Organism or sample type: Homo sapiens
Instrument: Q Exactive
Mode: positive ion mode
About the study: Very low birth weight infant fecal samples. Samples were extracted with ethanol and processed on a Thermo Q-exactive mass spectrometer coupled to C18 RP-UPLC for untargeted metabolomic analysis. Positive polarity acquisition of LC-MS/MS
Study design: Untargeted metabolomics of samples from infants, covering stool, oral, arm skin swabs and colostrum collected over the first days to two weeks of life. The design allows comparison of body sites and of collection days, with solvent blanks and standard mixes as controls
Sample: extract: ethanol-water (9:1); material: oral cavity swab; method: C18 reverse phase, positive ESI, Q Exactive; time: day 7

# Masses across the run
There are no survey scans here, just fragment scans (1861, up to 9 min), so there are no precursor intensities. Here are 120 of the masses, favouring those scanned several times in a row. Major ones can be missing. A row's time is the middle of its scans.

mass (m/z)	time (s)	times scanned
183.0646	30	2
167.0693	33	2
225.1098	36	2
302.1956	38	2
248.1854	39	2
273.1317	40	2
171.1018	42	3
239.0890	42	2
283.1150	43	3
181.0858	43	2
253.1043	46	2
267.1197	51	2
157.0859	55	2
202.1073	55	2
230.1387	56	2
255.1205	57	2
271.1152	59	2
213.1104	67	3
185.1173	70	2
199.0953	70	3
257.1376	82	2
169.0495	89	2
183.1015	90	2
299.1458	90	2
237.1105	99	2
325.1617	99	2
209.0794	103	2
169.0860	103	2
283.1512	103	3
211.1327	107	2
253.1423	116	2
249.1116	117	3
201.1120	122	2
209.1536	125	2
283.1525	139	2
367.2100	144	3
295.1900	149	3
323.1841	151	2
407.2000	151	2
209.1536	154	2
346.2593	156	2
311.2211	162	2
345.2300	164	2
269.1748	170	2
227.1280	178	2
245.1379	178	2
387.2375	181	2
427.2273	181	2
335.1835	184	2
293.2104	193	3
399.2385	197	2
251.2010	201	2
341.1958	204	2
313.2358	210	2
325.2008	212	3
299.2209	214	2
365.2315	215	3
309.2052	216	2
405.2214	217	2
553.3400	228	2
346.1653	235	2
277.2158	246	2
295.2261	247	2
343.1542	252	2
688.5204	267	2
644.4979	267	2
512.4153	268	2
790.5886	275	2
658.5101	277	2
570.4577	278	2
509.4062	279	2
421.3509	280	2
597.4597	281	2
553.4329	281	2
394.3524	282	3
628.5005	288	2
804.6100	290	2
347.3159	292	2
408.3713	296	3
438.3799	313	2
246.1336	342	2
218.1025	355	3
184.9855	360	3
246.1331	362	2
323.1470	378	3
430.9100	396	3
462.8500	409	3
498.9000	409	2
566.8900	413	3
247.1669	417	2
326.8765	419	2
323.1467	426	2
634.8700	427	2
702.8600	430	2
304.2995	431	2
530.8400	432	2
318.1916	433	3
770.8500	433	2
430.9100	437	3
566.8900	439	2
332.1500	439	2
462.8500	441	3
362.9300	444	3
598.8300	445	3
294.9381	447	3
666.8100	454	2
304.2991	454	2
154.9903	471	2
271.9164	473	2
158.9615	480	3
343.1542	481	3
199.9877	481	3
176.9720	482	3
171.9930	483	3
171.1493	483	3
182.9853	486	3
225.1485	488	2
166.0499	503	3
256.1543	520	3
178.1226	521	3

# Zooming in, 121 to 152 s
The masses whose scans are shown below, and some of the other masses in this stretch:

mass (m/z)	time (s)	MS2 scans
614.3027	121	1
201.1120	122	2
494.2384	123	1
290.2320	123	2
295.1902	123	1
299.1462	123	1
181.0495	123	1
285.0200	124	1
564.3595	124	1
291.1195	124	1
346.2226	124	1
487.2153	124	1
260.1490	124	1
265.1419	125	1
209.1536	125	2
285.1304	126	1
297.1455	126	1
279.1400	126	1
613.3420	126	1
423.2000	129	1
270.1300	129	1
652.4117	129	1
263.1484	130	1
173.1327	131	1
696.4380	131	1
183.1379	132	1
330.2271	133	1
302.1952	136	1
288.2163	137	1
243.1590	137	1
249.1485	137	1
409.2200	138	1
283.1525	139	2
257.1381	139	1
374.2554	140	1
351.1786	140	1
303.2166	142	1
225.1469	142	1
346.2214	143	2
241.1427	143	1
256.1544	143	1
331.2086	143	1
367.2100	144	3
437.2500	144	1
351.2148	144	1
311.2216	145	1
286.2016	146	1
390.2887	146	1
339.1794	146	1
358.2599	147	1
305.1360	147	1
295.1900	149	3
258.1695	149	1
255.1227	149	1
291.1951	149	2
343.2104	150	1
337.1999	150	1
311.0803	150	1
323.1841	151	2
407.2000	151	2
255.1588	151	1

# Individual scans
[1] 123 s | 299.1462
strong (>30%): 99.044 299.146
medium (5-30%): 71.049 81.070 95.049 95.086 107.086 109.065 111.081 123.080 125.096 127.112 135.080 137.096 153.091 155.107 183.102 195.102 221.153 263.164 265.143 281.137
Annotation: Precursor loses H2O to 281.137. By mass alone: 107.086 C8H11+, 95.086 C7H11+, 81.070 C6H9+.

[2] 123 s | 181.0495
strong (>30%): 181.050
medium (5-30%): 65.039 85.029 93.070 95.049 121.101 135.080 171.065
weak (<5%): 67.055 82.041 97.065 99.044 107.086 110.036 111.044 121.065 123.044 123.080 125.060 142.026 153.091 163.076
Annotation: The ion is C9H9O4+. Confidence 1.00.
Annotated peaks:
181.050 = C9H9O4+ (precursor)
142.026 = C6H6O4+•
125.060 = C7H9O2+ (loss of C2O2)
123.044 = C7H7O2+ (loss of C2H2O2)
111.044 = C6H7O2+ (loss of C3H2O2)
110.036 = C6H6O2+•
99.044 = C5H7O2+ (loss of C4H2O2)
97.065 = C6H9O+ (loss of C3O3)
95.049 = C6H7O+ (loss of C3H2O3)
93.070 = C7H9+ (loss of C2O4)
85.029 = C4H5O2+ (loss of C5H4O2)
67.055 = C5H7+ (loss of C4H2O4)
65.039 = C5H5+ (loss of C4H4O4)

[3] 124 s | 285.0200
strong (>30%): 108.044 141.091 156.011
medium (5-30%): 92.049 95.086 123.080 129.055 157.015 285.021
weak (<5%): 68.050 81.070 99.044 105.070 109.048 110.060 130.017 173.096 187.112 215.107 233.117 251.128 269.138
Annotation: [M+H]+ of C10H9ClN4O2S; best candidate, uncertain: Sulfachloropyridazine, Nc1ccc(S(=O)(=O)Nc2ccc(Cl)nn2)cc1. Confidence 0.50.
Structure candidates for C10H9ClN4O2S [M+H]+, most likely first:
Sulfachloropyridazine, Nc1ccc(S(=O)(=O)Nc2ccc(Cl)nn2)cc1: 0.50
Sulfaclozine, Nc1ccc(S(=O)(=O)Nc2cncc(Cl)n2)cc1: 0.13
not listed: 0.37
Annotated peaks:
285.021 = C10H10ClN4O2S+ (precursor)
156.011 = C6H6NO2S+ (loss of C4H4ClN3)
108.044 = C6H6NO+ (loss of C4H4ClN3OS)
92.049 = C6H6N+ (loss of C4H4ClN3O2S)
81.070 = C6H9+

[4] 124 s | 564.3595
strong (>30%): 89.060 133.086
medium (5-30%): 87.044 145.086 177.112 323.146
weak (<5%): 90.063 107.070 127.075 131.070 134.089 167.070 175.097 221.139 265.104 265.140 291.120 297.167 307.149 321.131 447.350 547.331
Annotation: [M+NH4]+ of C24H50O13. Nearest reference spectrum dodecaethylene glycol, OCCOCCOCCOCCOCCOCCOCCOCCOCCOCCOCCOCCO; the fit is partial, so an isomer is as likely.
Annotated peaks:
547.331 = C24H51O13+ (loss of NH3)
221.139 = C10H21O5+
177.112 = C8H17O4+
175.097 = C8H15O4+
133.086 = C6H13O3+
131.070 = C6H11O3+
89.060 = C4H9O2+
87.044 = C4H7O2+

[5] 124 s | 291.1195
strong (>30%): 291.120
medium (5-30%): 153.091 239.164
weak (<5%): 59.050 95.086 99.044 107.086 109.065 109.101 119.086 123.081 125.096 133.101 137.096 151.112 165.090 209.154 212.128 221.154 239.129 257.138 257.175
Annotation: Ion C14H20NaO5+, likely [M+Na]+ of C14H20O5; structure open. Confidence 0.82.
Annotated peaks:
291.120 = C14H20NaO5+ (precursor)
239.129 = C13H19O4+ (loss of CHNaO)
165.090 = C10H13O2+ (loss of C4H7NaO3)
153.091 = C9H13O2+ (loss of C5H7NaO3)
151.112 = C10H15O+ (loss of C4H5NaO4)
137.096 = C9H13O+ (loss of C5H7NaO4)
133.101 = C10H13+ (loss of C4H7NaO5)
119.086 = C9H11+ (loss of C5H9NaO5)
109.101 = C8H13+ (loss of C6H7NaO5)
109.065 = C7H9O+ (loss of C7H11NaO4)
107.086 = C8H11+ (loss of C6H9NaO5)
99.044 = C5H7O2+ (loss of C9H13NaO3)
95.086 = C7H11+ (loss of C7H9NaO5)
59.050 = C3H7O+

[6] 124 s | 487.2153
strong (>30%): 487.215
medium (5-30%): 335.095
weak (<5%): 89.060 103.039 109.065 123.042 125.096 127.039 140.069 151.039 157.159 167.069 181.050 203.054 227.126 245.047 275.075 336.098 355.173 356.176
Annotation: Ion C21H36NaO11+, likely [M+Na]+ of C21H36O11; structure open. Confidence 0.95.
Annotated peaks:
487.215 = C21H36NaO11+ (precursor)
355.173 = C16H28NaO7+ (loss of C5H8O4)
335.095 = C11H20NaO10+ (loss of C10H16O)
181.050 = C9H9O4+
167.069 = C7H12NaO3+
157.159 = C10H21O+
151.039 = C8H7O3+
127.039 = C6H7O3+
123.042 = C5H8NaO2+
109.065 = C7H9O+
103.039 = C4H7O3+
89.060 = C4H9O2+

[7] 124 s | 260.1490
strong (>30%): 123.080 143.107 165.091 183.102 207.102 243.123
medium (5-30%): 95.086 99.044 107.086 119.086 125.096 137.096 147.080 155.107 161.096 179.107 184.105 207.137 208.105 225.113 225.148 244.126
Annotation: The ion is C12H22NO5+. Confidence 1.00.
Annotated peaks:
243.123 = C12H19O5+ (loss of NH3)
225.113 = C12H17O4+ (loss of H2O + NH3)
207.102 = C12H15O3+ (loss of 2 H2O + NH3)
183.102 = C10H15O3+ (loss of C2H7NO2)
179.107 = C11H15O2+
165.091 = C10H13O2+
161.096 = C11H13O+
155.107 = C9H15O2+ (loss of C3H7NO3)
147.080 = C10H11O+
143.107 = C8H15O2+ (loss of C4H7NO3)
137.096 = C9H13O+ (loss of C3H9NO4)
119.086 = C9H11+
107.086 = C8H11+ (loss of C4H11NO5)
99.044 = C5H7O2+ (loss of C7H15NO3)
95.086 = C7H11+ (loss of C5H11NO5)

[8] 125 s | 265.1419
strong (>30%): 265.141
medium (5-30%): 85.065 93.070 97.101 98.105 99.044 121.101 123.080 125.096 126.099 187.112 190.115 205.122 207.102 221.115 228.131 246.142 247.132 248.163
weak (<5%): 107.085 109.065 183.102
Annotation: Precursor loses H2O to 247.132, C2H4O2 to 205.122. By mass alone: 121.101 C9H13+, 107.085 C8H11+, 97.101 C7H13+, 93.070 C7H9+.

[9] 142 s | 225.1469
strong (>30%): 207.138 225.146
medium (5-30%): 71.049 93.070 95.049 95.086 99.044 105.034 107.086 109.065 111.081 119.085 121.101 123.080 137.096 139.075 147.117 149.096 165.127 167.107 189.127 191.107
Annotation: By mass alone: 147.117 C11H15+, 121.101 C9H13+, 119.085 C9H11+, 107.086 C8H11+, 95.086 C7H11+, 93.070 C7H9+.

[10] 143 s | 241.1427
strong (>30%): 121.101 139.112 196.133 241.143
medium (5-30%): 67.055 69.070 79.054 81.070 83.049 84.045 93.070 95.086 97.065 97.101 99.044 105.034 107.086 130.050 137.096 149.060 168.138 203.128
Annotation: Ion formula probably C13H21O4+. Confidence 0.87.
Structure candidates for C13H20O4 [M+H]+, most likely first:
bis(prop-2-enyl) heptanedioate, C=CCOC(=O)CCCCCC(=O)OCC=C: 0.04
C#CCOC(=O)CCCCCCCCC(=O)O (in silico): 0.03
9-acetyloxynona-2,7-dienyl acetate, CC(=O)OCC=CCCCC=CCOC(C)=O: 0.03
not listed: 0.90
Annotated peaks:
241.143 = C13H21O4+ (precursor)
203.128 = C10H19O4+ (loss of C3H2)
139.112 = C9H15O+ (loss of C4H6O3)
137.096 = C9H13O+ (loss of C4H8O3)
121.101 = C9H13+ (loss of C4H8O4)
107.086 = C8H11+ (loss of C5H10O4)
105.034 = C7H5O+
99.044 = C5H7O2+ (loss of C8H14O2)
97.101 = C7H13+ (loss of C6H8O4)
97.065 = C6H9O+ (loss of C7H12O3)
95.086 = C7H11+ (loss of C6H10O4)
93.070 = C7H9+ (loss of C6H12O4)
83.049 = C5H7O+ (loss of C8H14O3)
81.070 = C6H9+ (loss of C7H12O4)
79.054 = C6H7+ (loss of C7H14O4)
69.070 = C5H9+ (loss of C8H12O4)
67.055 = C5H7+ (loss of C8H14O4)

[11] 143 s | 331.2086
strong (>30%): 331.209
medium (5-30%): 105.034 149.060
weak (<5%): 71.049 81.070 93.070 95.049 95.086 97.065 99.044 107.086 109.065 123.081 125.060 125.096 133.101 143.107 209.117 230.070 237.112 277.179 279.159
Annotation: Ion C15H32NaO6+, likely [M+Na]+ of C15H32O6; structure open. This ion alone may not settle the call. Confidence 0.88.
Annotated peaks:
331.209 = C15H32NaO6+ (precursor)
143.107 = C8H15O2+
133.101 = C10H13+
125.060 = C7H9O2+
109.065 = C7H9O+
107.086 = C8H11+
105.034 = C7H5O+
99.044 = C5H7O2+
97.065 = C6H9O+
95.086 = C7H11+
95.049 = C6H7O+
93.070 = C7H9+
81.070 = C6H9+
71.049 = C4H7O+

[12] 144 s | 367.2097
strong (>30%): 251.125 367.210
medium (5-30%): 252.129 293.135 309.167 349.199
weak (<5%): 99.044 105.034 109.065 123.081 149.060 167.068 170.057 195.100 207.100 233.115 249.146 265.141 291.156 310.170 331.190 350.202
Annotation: Ion C18H32NaO6+, likely [M+Na]+ of C18H32O6; structure open. Confidence 0.85.
Annotated peaks:
367.210 = C18H32NaO6+ (precursor)
349.199 = C18H30NaO5+ (loss of H2O)
309.167 = C15H26NaO5+ (loss of C3H6O)
293.135 = C14H22NaO5+ (loss of C4H10O)
291.156 = C15H24NaO4+ (loss of C3H8O2)
265.141 = C13H22NaO4+ (loss of C5H10O2)
251.125 = C12H20NaO4+ (loss of C6H12O2)
249.146 = C13H22NaO3+ (loss of C5H10O3)
167.068 = C7H12NaO3+
99.044 = C5H7O2+

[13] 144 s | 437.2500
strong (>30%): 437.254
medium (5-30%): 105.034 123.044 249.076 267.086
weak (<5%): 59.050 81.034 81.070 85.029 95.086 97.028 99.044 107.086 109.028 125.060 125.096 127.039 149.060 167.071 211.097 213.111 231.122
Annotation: Tentative formulas, best first: C24H37O7+, score 0.22. By mass alone: 107.086 C8H11+, 95.086 C7H11+, 85.029 C4H5O2+, 81.070 C6H9+, 59.050 C3H7O+.

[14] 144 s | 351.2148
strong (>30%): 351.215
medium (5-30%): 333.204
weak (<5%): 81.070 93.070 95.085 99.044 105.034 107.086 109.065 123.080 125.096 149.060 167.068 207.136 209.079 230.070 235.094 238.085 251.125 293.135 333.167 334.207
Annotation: Ion C18H32NaO5+, likely [M+Na]+ of C18H32O5; structure open. Confidence 0.72.
Annotated peaks:
351.215 = C18H32NaO5+ (precursor)
333.204 = C18H30NaO4+ (loss of H2O)
293.135 = C14H22NaO5+ (loss of C4H10)
251.125 = C12H20NaO4+ (loss of C6H12O)
235.094 = C11H16NaO4+ (loss of C7H16O)
209.079 = C9H14NaO4+ (loss of C9H18O)
207.136 = C11H20NaO2+ (loss of C7H12O3)
167.068 = C7H12NaO3+ (loss of C11H20O2)
149.060 = C9H9O2+
109.065 = C7H9O+
107.086 = C8H11+
105.034 = C7H5O+
99.044 = C5H7O2+
95.085 = C7H11+
93.070 = C7H9+
81.070 = C6H9+

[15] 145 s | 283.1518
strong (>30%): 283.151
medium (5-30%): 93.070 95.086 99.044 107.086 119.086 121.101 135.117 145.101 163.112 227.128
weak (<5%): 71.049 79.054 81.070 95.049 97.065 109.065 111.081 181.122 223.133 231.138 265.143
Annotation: Tentative formulas, best first: C15H23O5+, score 0.77. Under C15H23O5+: peaks explained: 265.143 C15H21O4+, 227.128 C12H19O4+, 223.133 C13H19O3+, 181.122 C11H17O2+, 163.112 C11H15O+, 145.101 C11H13+, 135.117 C10H15+, 121.101 C9H13+, 119.086 C9H11+, 111.081 C7H11O+, 109.065 C7H9O+, 107.086 C8H11+, 99.044 C5H7O2+, 97.065 C6H9O+, 95.086 C7H11+, 95.049 C6H7O+, 93.070 C7H9+, 81.070 C6H9+, 79.054 C6H7+, 71.049 C4H7O+.

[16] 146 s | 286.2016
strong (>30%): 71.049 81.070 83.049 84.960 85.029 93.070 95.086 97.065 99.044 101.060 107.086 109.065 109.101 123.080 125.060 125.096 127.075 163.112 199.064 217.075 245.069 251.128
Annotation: Ion C15H28NO4+, likely [M+NH4]+ of C15H24O4; structure open. Confidence 0.85.
Annotated peaks:
127.075 = C7H11O2+ (loss of C8H17NO2)
125.060 = C7H9O2+ (loss of C8H19NO2)
109.101 = C8H13+ (loss of C7H15NO4)
109.065 = C7H9O+ (loss of C8H19NO3)
107.086 = C8H11+ (loss of C7H17NO4)
101.060 = C5H9O2+ (loss of C10H19NO2)
99.044 = C5H7O2+ (loss of C10H21NO2)
97.065 = C6H9O+ (loss of C9H19NO3)
95.086 = C7H11+ (loss of C8H17NO4)
93.070 = C7H9+ (loss of C8H19NO4)
85.029 = C4H5O2+
83.049 = C5H7O+
81.070 = C6H9+
71.049 = C4H7O+

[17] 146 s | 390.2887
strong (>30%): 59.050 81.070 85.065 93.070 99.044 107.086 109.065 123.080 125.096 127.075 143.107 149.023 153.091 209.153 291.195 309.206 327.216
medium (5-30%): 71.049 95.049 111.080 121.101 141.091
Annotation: By mass alone: 121.101 C9H13+, 107.086 C8H11+, 93.070 C7H9+, 81.070 C6H9+, 59.050 C3H7O+.

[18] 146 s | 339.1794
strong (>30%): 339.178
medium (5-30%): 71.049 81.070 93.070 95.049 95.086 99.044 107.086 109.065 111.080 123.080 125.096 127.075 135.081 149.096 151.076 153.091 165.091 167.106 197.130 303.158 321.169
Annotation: The ion is C18H27O6+. This scan alone may not settle the call. Confidence 0.94.
Annotated peaks:
339.178 = C18H27O6+ (precursor)
321.169 = C18H25O5+ (loss of H2O)
303.158 = C18H23O4+ (loss of 2 H2O)
167.106 = C10H15O2+ (loss of C8H12O4)
165.091 = C10H13O2+ (loss of C8H14O4)
153.091 = C9H13O2+ (loss of C9H14O4)
151.076 = C9H11O2+ (loss of C9H16O4)
149.096 = C10H13O+ (loss of C8H14O5)
135.081 = C9H11O+
127.075 = C7H11O2+
111.080 = C7H11O+
109.065 = C7H9O+
107.086 = C8H11+
99.044 = C5H7O2+
95.086 = C7H11+
95.049 = C6H7O+
93.070 = C7H9+
81.070 = C6H9+
71.049 = C4H7O+

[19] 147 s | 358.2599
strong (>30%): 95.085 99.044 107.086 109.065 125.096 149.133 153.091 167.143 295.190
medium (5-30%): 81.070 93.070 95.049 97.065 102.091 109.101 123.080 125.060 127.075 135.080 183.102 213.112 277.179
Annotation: Ion formula probably C19H36NO5+. Confidence 0.81.
Annotated peaks:
295.190 = C17H27O4+
277.179 = C17H25O3+
213.112 = C11H17O4+ (loss of C8H19NO)
183.102 = C10H15O3+ (loss of C9H21NO2)
167.143 = C11H19O+ (loss of C8H17NO4)
153.091 = C9H13O2+
149.133 = C11H17+
135.080 = C9H11O+
127.075 = C7H11O2+
125.060 = C7H9O2+
109.101 = C8H13+
109.065 = C7H9O+
107.086 = C8H11+
99.044 = C5H7O2+
97.065 = C6H9O+
95.085 = C7H11+
95.049 = C6H7O+
93.070 = C7H9+
81.070 = C6H9+

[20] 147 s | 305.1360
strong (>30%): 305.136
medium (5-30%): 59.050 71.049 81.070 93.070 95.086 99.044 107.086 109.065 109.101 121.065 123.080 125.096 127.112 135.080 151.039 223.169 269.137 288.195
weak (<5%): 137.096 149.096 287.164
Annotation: Ion C15H22NaO5+, likely [M+Na]+ of C15H22O5; structure open. Confidence 0.94.
Annotated peaks:
305.136 = C15H22NaO5+ (precursor)
151.039 = C8H7O3+ (loss of C7H15NaO2)
149.096 = C10H13O+ (loss of C5H9NaO4)
137.096 = C9H13O+ (loss of C6H9NaO4)
135.080 = C9H11O+ (loss of C6H11NaO4)
127.112 = C8H15O+ (loss of C7H7NaO4)
121.065 = C8H9O+ (loss of C7H13NaO4)
109.101 = C8H13+ (loss of C7H9NaO5)
109.065 = C7H9O+ (loss of C8H13NaO4)
107.086 = C8H11+ (loss of C7H11NaO5)
99.044 = C5H7O2+
95.086 = C7H11+
93.070 = C7H9+
81.070 = C6H9+
71.049 = C4H7O+
59.050 = C3H7O+

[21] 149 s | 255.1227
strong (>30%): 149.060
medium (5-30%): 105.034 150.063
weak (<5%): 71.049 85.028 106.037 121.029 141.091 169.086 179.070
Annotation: [M+H]+ of C13H18O5, probably 2-[2-(2-hydroxyethoxy)ethoxy]ethyl benzoate, O=C(OCCOCCOCCO)c1ccccc1. Confidence 0.79.
Structure candidates for C13H18O5 [M+H]+, most likely first:
2-[2-(2-hydroxyethoxy)ethoxy]ethyl benzoate, O=C(OCCOCCOCCO)c1ccccc1: 0.79
not listed: 0.21
Annotated peaks:
169.086 = C9H13O3+ (loss of C4H6O2)
149.060 = C9H9O2+ (loss of C4H10O3)
105.034 = C7H5O+ benzoyl

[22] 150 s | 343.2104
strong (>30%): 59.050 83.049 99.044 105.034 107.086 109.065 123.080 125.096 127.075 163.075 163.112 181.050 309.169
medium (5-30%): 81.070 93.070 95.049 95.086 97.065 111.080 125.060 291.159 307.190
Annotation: Ion formula probably C18H31O6+. Confidence 0.78.
Annotated peaks:
309.169 = C17H25O5+
307.190 = C18H27O4+ (loss of 2 H2O)
291.159 = C17H23O4+
181.050 = C9H9O4+
163.112 = C11H15O+ (loss of C7H16O5)
163.075 = C10H11O2+
127.075 = C7H11O2+
125.060 = C7H9O2+
111.080 = C7H11O+
109.065 = C7H9O+
107.086 = C8H11+
105.034 = C7H5O+
99.044 = C5H7O2+
97.065 = C6H9O+
95.086 = C7H11+
95.049 = C6H7O+
93.070 = C7H9+
83.049 = C5H7O+
81.070 = C6H9+
59.050 = C3H7O+

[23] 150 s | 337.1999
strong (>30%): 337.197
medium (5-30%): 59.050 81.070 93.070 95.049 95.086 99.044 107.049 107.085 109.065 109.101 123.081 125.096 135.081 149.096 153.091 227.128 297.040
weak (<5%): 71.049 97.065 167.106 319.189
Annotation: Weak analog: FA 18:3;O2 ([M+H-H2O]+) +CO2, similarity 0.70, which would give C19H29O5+. Tentative formulas, best first: C19H29O5+, score 0.87. Under C19H29O5+: assigned ions: 319.189 C19H27O4+, 227.128 C12H19O4+, 167.106 C10H15O2+, 153.091 C9H13O2+, 149.096 C10H13O+, 135.081 C9H11O+, 109.101 C8H13+, 109.065 C7H9O+, 107.085 C8H11+, 107.049 C7H7O+, 99.044 C5H7O2+, 97.065 C6H9O+, 95.086 C7H11+, 95.049 C6H7O+, 93.070 C7H9+, 81.070 C6H9+, 71.049 C4H7O+, 59.050 C3H7O+. Precursor loses H2O to 319.189.

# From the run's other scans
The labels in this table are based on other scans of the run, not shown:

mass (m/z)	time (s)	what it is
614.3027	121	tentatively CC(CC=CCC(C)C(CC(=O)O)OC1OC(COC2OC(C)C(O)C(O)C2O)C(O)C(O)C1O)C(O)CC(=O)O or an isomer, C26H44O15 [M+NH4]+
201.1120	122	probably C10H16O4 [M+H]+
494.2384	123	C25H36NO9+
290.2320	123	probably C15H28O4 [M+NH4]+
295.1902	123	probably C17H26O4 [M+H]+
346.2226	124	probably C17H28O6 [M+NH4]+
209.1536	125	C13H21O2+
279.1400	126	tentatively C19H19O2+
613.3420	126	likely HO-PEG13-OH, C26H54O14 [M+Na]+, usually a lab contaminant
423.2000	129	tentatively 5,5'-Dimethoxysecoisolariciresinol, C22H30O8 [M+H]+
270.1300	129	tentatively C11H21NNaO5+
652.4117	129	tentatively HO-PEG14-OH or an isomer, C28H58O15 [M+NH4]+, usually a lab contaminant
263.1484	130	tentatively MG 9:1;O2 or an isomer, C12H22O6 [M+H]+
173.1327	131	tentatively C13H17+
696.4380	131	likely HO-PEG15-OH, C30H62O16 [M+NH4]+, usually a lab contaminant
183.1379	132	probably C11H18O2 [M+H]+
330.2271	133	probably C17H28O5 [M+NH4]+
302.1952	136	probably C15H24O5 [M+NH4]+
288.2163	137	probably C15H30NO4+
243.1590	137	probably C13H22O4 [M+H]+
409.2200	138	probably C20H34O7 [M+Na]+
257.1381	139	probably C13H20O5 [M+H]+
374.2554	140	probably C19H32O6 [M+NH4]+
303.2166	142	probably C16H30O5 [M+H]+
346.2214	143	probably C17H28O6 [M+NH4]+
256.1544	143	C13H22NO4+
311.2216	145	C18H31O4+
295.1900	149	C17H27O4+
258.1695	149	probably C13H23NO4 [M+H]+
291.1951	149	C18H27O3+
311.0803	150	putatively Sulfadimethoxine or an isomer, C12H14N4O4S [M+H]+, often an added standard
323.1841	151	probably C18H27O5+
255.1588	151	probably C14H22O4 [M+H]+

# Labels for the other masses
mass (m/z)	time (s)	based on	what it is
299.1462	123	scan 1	unknown
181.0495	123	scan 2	C9H9O4+
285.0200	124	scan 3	tentatively Sulfachloropyridazine, C10H9ClN4O2S [M+H]+, often an added standard
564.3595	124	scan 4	tentatively dodecaethylene glycol or an isomer, C24H50O13 [M+NH4]+, usually a lab contaminant
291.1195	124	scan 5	probably C14H20O5 [M+Na]+
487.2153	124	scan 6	probably C21H36O11 [M+Na]+
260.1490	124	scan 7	C12H22NO5+
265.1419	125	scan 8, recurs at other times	unknown (perhaps background, or a peak's tail)
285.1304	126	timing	probably [M+Na]+ of the molecule that gives 263.1484 (tentatively MG 9:1;O2 or an isomer)
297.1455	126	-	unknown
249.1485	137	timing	probably [M+H-2H2O]+ of the molecule that gives 302.1952 (C15H24O5)
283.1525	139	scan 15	unknown
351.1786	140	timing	probably [M+Na]+ of the molecule that gives 346.2214 (C17H28O6)
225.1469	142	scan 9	unknown
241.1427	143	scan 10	tentatively C13H21O4+
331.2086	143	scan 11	probably C15H32O6 [M+Na]+
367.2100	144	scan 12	probably C18H32O6 [M+Na]+
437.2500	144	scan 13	unknown
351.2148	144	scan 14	probably C18H32O5 [M+Na]+
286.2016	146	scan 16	probably C15H24O4 [M+NH4]+
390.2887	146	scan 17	unknown
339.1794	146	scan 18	probably C18H27O6+
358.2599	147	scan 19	tentatively C19H36NO5+
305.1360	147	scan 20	probably C15H22O5 [M+Na]+
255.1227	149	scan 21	likely 2-[2-(2-hydroxyethoxy)ethoxy]ethyl benzoate, C13H18O5 [M+H]+, usually a lab contaminant
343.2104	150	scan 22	tentatively C18H31O6+
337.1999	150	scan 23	unknown
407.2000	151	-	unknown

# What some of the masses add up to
- At 130 s, 2 masses probably come from one molecule, tentatively MG 9:1;O2 or an isomer (C12H22O6): 263.1484 [M+H]+ and 285.1304 [M+Na]+.
- At 136 s, 2 masses probably come from one molecule, C15H24O5: 302.1952 [M+NH4]+ and 249.1485 [M+H-2H2O]+.
- At 143 s, 2 masses probably come from one molecule, C17H28O6: 346.2214 [M+NH4]+ and 351.1786 [M+Na]+.